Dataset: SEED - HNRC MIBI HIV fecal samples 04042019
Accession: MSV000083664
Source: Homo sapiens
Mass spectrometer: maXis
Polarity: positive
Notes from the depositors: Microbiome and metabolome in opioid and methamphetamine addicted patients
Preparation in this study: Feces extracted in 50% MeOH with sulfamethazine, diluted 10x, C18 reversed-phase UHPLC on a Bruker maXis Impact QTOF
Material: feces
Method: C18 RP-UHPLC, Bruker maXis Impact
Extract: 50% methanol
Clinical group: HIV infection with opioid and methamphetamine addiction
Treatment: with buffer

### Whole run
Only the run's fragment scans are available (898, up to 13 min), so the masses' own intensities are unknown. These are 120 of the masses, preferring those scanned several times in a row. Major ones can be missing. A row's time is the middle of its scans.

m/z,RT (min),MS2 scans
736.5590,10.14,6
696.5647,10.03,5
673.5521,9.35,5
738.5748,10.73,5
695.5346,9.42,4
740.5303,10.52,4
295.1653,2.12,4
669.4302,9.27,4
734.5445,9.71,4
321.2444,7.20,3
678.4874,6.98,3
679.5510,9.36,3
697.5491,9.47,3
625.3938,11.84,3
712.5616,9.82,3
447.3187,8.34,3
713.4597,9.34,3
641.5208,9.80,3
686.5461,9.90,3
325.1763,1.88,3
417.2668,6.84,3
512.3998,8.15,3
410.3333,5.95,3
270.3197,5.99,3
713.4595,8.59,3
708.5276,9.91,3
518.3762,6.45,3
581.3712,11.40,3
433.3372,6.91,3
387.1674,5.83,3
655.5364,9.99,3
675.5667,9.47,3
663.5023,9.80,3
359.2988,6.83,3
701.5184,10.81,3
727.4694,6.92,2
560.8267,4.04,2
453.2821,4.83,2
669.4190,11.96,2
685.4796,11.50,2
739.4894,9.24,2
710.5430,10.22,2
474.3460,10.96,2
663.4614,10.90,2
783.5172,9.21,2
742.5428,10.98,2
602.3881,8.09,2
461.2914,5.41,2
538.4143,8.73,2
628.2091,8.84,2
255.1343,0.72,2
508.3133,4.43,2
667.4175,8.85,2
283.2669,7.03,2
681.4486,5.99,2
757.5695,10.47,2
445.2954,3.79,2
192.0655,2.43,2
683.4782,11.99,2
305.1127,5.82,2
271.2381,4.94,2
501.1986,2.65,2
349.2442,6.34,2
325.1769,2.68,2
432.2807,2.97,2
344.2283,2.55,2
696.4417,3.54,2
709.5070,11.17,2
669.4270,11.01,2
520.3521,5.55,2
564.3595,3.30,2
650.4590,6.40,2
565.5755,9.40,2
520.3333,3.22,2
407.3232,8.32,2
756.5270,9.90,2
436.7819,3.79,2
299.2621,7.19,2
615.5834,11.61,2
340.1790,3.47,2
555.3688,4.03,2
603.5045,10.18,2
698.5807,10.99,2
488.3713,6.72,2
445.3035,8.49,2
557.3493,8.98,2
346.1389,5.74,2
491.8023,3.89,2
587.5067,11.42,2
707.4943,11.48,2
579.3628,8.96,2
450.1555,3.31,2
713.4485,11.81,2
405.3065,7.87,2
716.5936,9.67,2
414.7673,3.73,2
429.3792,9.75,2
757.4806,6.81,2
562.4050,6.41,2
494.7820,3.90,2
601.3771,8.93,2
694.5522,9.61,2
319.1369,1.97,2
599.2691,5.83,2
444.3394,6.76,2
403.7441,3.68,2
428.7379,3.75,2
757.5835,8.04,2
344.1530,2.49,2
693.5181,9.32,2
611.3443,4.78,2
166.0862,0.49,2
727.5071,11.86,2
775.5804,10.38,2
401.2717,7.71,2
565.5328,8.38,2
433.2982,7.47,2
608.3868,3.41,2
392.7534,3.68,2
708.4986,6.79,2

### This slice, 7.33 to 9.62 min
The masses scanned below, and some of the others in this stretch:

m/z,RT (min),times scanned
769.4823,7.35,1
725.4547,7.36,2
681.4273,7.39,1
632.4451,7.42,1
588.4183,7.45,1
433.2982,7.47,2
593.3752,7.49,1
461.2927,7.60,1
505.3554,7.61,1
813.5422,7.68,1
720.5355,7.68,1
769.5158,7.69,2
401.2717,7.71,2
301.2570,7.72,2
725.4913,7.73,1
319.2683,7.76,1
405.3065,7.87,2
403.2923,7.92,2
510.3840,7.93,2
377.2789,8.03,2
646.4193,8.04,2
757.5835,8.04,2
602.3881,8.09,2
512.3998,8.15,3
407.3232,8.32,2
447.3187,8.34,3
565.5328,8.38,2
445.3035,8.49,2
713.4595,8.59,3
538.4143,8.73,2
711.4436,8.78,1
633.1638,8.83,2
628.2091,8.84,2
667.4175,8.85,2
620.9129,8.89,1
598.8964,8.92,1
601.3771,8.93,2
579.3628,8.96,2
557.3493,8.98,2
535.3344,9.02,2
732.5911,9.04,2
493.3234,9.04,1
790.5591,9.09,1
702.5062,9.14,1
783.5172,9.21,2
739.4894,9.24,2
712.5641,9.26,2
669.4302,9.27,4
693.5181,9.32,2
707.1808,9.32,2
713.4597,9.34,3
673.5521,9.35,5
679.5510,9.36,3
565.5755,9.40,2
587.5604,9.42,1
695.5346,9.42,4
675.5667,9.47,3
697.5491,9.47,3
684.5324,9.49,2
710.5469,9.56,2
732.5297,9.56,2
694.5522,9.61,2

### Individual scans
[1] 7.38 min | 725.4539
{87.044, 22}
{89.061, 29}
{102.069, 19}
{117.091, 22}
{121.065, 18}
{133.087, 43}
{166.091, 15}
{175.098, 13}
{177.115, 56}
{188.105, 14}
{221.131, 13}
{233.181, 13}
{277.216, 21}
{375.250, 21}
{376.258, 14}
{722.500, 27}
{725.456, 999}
Best ion formula, uncertain: C43H67O5P2+. This scan alone may not settle the call.

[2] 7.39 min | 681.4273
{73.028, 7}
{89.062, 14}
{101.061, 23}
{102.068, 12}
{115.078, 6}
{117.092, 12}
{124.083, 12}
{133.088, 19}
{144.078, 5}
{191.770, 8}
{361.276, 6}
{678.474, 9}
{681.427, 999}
Likely formula C35H62O11 ([M+Na]+, ion C35H62NaO11+). Another ion of the same compound would help confirm this. (p = 0.89).
Peaks:
73.028 C3H5O2+
101.061 C5H9O2+
117.092 C6H13O2+
133.088 C6H13O3+
361.276 C23H37O3+
681.427 C35H62NaO11+ (precursor)

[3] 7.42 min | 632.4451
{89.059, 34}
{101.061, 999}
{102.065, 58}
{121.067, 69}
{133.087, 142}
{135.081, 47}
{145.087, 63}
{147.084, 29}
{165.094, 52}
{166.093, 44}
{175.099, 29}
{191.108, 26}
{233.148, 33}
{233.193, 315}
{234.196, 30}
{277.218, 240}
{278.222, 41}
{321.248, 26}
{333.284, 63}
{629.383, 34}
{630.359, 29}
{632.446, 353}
Likely formula C33H58O10 ([M+NH4]+, ion C33H62NO10+). (p = 0.97).
Peaks:
101.061 C5H9O2+
133.087 C6H13O3+
135.081 C9H11O+
145.087 C7H13O3+
277.218 C18H29O2+
Possible structures for C33H58O10 [M+NH4]+ (probability):
CCC(=O)OCCOCCOCCOCCOCCOCCOCCOCCOc1ccc(C(C)(C)CC(C)(C)C)cc1 (in silico) 0.08
CCCCCCCCc1ccc(OCCOCCOCCOCCOCCOCCOCCOCCC(=O)OCC)cc1 0.03
not listed 0.89

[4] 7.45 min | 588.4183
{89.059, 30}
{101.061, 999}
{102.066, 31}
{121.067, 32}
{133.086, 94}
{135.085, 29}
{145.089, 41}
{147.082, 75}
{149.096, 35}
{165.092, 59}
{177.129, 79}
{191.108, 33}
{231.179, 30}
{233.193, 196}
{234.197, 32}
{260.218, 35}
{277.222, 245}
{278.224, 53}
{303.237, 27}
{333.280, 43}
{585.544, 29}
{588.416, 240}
Best ion formula, uncertain: C31H58NO9+. This scan alone may not settle the call. (p = 0.87).
Peaks:
101.061 C5H9O2+
147.082 C10H11O+
165.092 C10H13O2+
177.129 C12H17O+
333.280 C22H37O2+
588.416 C31H58NO9+ (precursor)

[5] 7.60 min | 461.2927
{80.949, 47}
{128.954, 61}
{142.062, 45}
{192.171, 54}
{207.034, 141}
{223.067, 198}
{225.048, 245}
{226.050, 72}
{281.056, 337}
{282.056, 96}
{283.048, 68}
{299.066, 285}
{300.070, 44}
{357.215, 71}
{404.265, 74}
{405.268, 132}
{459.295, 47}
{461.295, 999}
Likely siloxane background ion. This scan alone may not settle the call. (p = 0.91)

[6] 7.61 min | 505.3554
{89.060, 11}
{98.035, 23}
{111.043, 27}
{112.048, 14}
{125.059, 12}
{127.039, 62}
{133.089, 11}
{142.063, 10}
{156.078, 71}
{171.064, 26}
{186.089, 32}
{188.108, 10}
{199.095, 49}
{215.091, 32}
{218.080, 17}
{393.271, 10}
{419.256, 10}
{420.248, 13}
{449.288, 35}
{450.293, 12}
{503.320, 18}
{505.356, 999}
Best ion formula, uncertain: C28H50NaO6+. This scan alone may not settle the call. (p = 0.69).
Peaks:
449.288 C24H42NaO6+ (loss of C4H8)
505.356 C28H50NaO6+ (precursor)

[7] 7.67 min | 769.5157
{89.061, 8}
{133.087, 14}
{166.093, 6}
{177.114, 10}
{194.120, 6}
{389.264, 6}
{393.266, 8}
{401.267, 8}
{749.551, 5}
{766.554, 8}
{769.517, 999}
Best ion formula, uncertain: C40H74NaO12+. Another ion of the same compound would help confirm this. (p = 0.65).
Peaks:
89.061 C4H9O2+
133.087 C6H13O3+
177.114 C8H17O4+
389.264 C22H38NaO4+
769.517 C40H74NaO12+ (precursor)

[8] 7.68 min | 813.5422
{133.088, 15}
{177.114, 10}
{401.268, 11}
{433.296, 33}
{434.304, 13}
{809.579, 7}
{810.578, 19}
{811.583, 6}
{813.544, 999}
Best ion formula, uncertain: C42H78NaO13+. Another ion of the same compound would help confirm this. (p = 0.55).
Peaks:
177.114 C8H17O4+
813.544 C42H78NaO13+ (precursor)

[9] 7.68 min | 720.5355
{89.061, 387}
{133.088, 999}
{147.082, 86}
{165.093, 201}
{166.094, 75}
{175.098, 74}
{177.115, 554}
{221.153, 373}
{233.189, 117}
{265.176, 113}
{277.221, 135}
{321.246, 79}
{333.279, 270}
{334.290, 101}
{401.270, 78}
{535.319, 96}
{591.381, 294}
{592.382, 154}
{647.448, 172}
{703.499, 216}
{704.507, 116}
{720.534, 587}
The ion is C38H74NO11+. (p = 0.94).
Peaks:
147.082 C10H11O+
165.093 C10H13O2+
175.098 C8H15O4+
221.153 C14H21O2+
233.189 C16H25O+
333.279 C22H37O2+
591.381 C30H55O11+ (loss of C8H19N)
703.499 C38H71O11+ (loss of NH3)
720.534 C38H74NO11+ (precursor)

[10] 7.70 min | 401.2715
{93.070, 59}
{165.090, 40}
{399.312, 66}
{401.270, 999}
Best ion formula, uncertain: C23H38NaO4+. This scan alone may not settle the call. (p = 0.75).
Peaks:
93.070 C7H9+
401.270 C23H38NaO4+ (precursor)

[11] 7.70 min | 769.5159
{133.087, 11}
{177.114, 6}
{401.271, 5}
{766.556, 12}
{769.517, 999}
Likely formula C40H74O12 ([M+Na]+, ion C40H74NaO12+). Another ion of the same compound would help confirm this. (p = 0.77).
Peaks:
133.087 C6H13O3+
177.114 C8H17O4+
769.517 C40H74NaO12+ (precursor)

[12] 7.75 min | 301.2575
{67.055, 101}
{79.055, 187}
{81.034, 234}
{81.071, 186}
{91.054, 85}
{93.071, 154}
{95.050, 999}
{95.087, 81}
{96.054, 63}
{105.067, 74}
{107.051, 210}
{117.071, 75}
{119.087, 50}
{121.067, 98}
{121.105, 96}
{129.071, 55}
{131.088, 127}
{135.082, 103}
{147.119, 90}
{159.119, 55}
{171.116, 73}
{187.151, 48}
The ion is C21H33O+. (p = 0.99).
Peaks:
67.055 C5H7+
79.055 C6H7+
81.034 C5H5O+
81.071 C6H9+
91.054 C7H7+
93.071 C7H9+
95.050 C6H7O+
95.087 C7H11+
117.071 C9H9+ (loss of C12H24O)
119.087 C9H11+ (loss of C12H22O)
121.067 C8H9O+ (loss of C13H24)
129.071 C10H9+ (loss of C11H24O)
135.082 C9H11O+ (loss of C12H22)
147.119 C11H15+ (loss of C10H18O)
159.119 C12H15+ (loss of C9H18O)
171.116 C13H15+ (loss of C8H18O)
Possible structures (probability):
2-[(1E,8Z,11Z)-heptadeca-1,8,11-trienyl]furan, CCCCCC=CCC=CCCCCCC=Cc1ccco1 as [M+H]+ 0.44
1,4-Epoxy-16-hydroxyheneicos-1,3,12,14-tetraene, CCCCCC(O)C=CC=CCCCCCCCc1ccco1 as [M+H-H2O]+ 0.09
not listed 0.47

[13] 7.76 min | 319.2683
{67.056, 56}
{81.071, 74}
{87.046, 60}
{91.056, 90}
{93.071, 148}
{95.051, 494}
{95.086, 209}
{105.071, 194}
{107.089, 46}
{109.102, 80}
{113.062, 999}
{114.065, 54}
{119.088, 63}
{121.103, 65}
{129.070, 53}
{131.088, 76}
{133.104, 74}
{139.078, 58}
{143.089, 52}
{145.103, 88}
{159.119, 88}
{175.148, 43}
The ion is C21H35O2+. (p = 0.98).
Peaks:
67.056 C5H7+
81.071 C6H9+
87.046 C4H7O2+
91.056 C7H7+
93.071 C7H9+
95.051 C6H7O+
95.086 C7H11+
105.071 C8H9+
109.102 C8H13+
113.062 C6H9O2+
121.103 C9H13+ (loss of C12H22O2)
129.070 C10H9+
145.103 C11H13+ (loss of C10H22O2)
159.119 C12H15+ (loss of C9H20O2)
175.148 C13H19+ (loss of C8H16O2)

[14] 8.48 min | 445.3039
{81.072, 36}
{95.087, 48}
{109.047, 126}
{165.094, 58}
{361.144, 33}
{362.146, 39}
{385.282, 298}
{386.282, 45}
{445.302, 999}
Best ion formula, uncertain: C24H42N2NaO4+. (p = 0.56).
Peaks:
95.087 C7H11+
385.282 C22H38N2NaO2+ (loss of C2H4O2)
445.302 C24H42N2NaO4+ (precursor)
Possible structures for C24H42N2O4 [M+Na]+ (probability):
CC(=O)OCC(C)(C)C=NCC1(C)CC(N=CC(C)(C)COC(C)=O)CC(C)(C)C1 0.38
not listed 0.62

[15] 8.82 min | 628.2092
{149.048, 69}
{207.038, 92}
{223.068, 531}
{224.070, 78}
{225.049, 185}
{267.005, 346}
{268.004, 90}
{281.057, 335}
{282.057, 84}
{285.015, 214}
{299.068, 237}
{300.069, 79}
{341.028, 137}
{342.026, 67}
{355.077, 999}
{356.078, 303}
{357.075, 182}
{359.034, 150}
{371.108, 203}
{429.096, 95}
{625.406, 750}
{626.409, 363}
Likely siloxane background ion. (p = 0.95)

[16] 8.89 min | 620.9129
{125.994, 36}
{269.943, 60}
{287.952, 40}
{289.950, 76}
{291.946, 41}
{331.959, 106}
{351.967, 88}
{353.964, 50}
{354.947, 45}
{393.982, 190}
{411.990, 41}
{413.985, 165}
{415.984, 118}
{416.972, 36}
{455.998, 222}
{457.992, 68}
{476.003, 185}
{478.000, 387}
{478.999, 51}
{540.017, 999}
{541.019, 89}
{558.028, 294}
Likely inorganic or metal-containing ion. This scan alone may not settle the call. (p = 0.72)

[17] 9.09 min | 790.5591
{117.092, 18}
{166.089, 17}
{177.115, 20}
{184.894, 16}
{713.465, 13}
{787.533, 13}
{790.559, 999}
Best ion formula, uncertain: C42H81NO10P+. This scan alone may not settle the call. (p = 0.81).
Peaks:
117.092 C6H13O2+
790.559 C42H81NO10P+ (precursor)

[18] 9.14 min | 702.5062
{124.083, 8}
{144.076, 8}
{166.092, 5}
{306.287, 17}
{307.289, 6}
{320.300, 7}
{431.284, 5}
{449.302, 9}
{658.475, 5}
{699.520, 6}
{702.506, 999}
Best ion formula, uncertain: C38H73NO8P+. This scan alone may not settle the call.

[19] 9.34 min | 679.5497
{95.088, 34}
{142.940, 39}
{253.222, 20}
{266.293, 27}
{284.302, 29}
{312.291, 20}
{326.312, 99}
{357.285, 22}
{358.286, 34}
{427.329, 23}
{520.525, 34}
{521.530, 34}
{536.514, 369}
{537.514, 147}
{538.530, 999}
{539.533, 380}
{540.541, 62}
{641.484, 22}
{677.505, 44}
Likely inorganic or metal-containing ion. (p = 0.80)

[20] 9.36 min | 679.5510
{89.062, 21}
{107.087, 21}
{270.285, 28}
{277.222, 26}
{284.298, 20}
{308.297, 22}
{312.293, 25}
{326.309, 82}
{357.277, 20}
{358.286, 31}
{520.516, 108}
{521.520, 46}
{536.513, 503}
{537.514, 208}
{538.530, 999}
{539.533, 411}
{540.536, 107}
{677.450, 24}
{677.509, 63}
Likely inorganic or metal-containing ion. (p = 0.80)

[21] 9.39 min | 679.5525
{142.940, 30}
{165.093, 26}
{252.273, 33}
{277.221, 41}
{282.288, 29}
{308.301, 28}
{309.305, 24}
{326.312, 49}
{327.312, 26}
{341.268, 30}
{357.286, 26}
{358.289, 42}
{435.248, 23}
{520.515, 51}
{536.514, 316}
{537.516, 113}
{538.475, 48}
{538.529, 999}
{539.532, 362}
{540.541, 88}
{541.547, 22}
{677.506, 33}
Likely inorganic or metal-containing ion. (p = 0.80)

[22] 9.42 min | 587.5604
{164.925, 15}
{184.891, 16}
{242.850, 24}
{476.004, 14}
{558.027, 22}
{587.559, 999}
Likely inorganic or metal-containing ion. This scan alone may not settle the call. (p = 0.71)

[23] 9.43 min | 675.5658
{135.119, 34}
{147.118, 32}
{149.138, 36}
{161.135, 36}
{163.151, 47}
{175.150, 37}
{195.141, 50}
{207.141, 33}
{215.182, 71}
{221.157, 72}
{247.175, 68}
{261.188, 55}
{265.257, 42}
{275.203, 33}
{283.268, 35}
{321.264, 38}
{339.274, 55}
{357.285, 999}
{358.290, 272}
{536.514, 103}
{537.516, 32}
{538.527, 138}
Likely formula C42H74O6 ([M+H]+, ion C42H75O6+). Some main peaks are unassigned, so the spectrum may be mixed.

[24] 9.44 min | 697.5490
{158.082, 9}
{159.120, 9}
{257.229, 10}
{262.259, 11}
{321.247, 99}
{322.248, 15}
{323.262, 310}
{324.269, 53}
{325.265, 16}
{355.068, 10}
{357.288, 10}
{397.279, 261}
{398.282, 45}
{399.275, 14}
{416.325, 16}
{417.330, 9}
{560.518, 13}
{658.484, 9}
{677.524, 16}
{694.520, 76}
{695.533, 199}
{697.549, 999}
Elutes with scan 23, and the two masses fit one molecule, C42H74O6, as [M+H]+ there and [M+Na]+ here. Going by this scan only: Best ion formula, uncertain: C44H73O6+. This scan alone may not settle the call. (p = 0.63).
Peaks:
323.262 C20H35O3+
397.279 C26H37O3+
399.275 C22H39O6+
697.549 C44H73O6+ (precursor)

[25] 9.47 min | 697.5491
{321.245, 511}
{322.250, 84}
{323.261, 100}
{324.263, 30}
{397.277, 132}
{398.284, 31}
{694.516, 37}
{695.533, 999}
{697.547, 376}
Comes out with scan 23, and together they fit one molecule, C42H74O6, as [M+H]+ there and [M+Na]+ here. From this scan alone: Best ion formula, uncertain: C44H73O6+. This scan alone may not settle the call.

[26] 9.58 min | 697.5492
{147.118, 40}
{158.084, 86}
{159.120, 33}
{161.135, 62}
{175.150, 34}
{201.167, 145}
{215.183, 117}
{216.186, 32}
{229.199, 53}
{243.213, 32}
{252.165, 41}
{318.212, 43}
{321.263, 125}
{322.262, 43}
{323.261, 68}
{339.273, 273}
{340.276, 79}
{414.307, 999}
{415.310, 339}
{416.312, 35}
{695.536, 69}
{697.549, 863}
Appears at about the same time as scan 23, and the two masses fit one molecule, C42H74O6, as [M+H]+ there and [M+Na]+ here. From this scan alone: Best ion formula, uncertain: C44H73O6+. Another ion of the same compound would help confirm this. Some main peaks are unassigned, so the spectrum may be mixed.

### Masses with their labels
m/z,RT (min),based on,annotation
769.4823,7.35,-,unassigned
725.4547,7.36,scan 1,tentatively C43H67O5P2+
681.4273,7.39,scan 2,probably C35H62O11 [M+Na]+
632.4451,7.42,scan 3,probably C33H58O10 [M+NH4]+
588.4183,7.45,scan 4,tentatively C31H58NO9+
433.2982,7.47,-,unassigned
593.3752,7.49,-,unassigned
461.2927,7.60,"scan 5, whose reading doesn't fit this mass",unassigned
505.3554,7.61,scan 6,tentatively C28H50NaO6+
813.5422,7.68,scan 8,tentatively C42H78NaO13+
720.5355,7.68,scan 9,C38H74NO11+
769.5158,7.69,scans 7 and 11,probably C40H74O12 [M+Na]+
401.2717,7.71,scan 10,tentatively C23H38NaO4+
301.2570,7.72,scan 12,C21H33O+
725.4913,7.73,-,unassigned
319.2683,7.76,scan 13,C21H35O2+
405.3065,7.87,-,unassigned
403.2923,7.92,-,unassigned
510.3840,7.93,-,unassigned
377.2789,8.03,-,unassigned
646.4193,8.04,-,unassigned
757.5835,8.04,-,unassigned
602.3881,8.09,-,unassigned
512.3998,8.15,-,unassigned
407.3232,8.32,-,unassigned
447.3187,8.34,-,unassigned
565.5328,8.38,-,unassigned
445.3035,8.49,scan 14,tentatively C24H42N2NaO4+
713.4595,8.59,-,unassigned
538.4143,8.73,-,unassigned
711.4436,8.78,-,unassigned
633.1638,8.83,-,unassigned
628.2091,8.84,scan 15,probably a siloxane background ion
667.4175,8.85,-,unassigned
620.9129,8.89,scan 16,probably an inorganic or metal-containing ion
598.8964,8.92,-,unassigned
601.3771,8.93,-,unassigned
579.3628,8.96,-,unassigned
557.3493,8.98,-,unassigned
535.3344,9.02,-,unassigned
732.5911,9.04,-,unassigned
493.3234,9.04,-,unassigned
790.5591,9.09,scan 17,tentatively C42H81NO10P+
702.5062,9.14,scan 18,tentatively C38H73NO8P+
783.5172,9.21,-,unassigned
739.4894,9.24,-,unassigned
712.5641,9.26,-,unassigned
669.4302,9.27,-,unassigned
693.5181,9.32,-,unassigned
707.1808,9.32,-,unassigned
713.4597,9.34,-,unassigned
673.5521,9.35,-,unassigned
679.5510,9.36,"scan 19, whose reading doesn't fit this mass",unassigned
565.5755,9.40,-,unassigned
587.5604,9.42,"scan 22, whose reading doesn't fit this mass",unassigned
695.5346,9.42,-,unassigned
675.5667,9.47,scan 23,probably C42H74O6 [M+H]+ (the spectrum may be mixed)
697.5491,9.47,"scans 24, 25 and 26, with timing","tentatively C44H73O6+, though it may just be [M+Na]+ of the molecule that gives 675.5667 (C42H74O6)"
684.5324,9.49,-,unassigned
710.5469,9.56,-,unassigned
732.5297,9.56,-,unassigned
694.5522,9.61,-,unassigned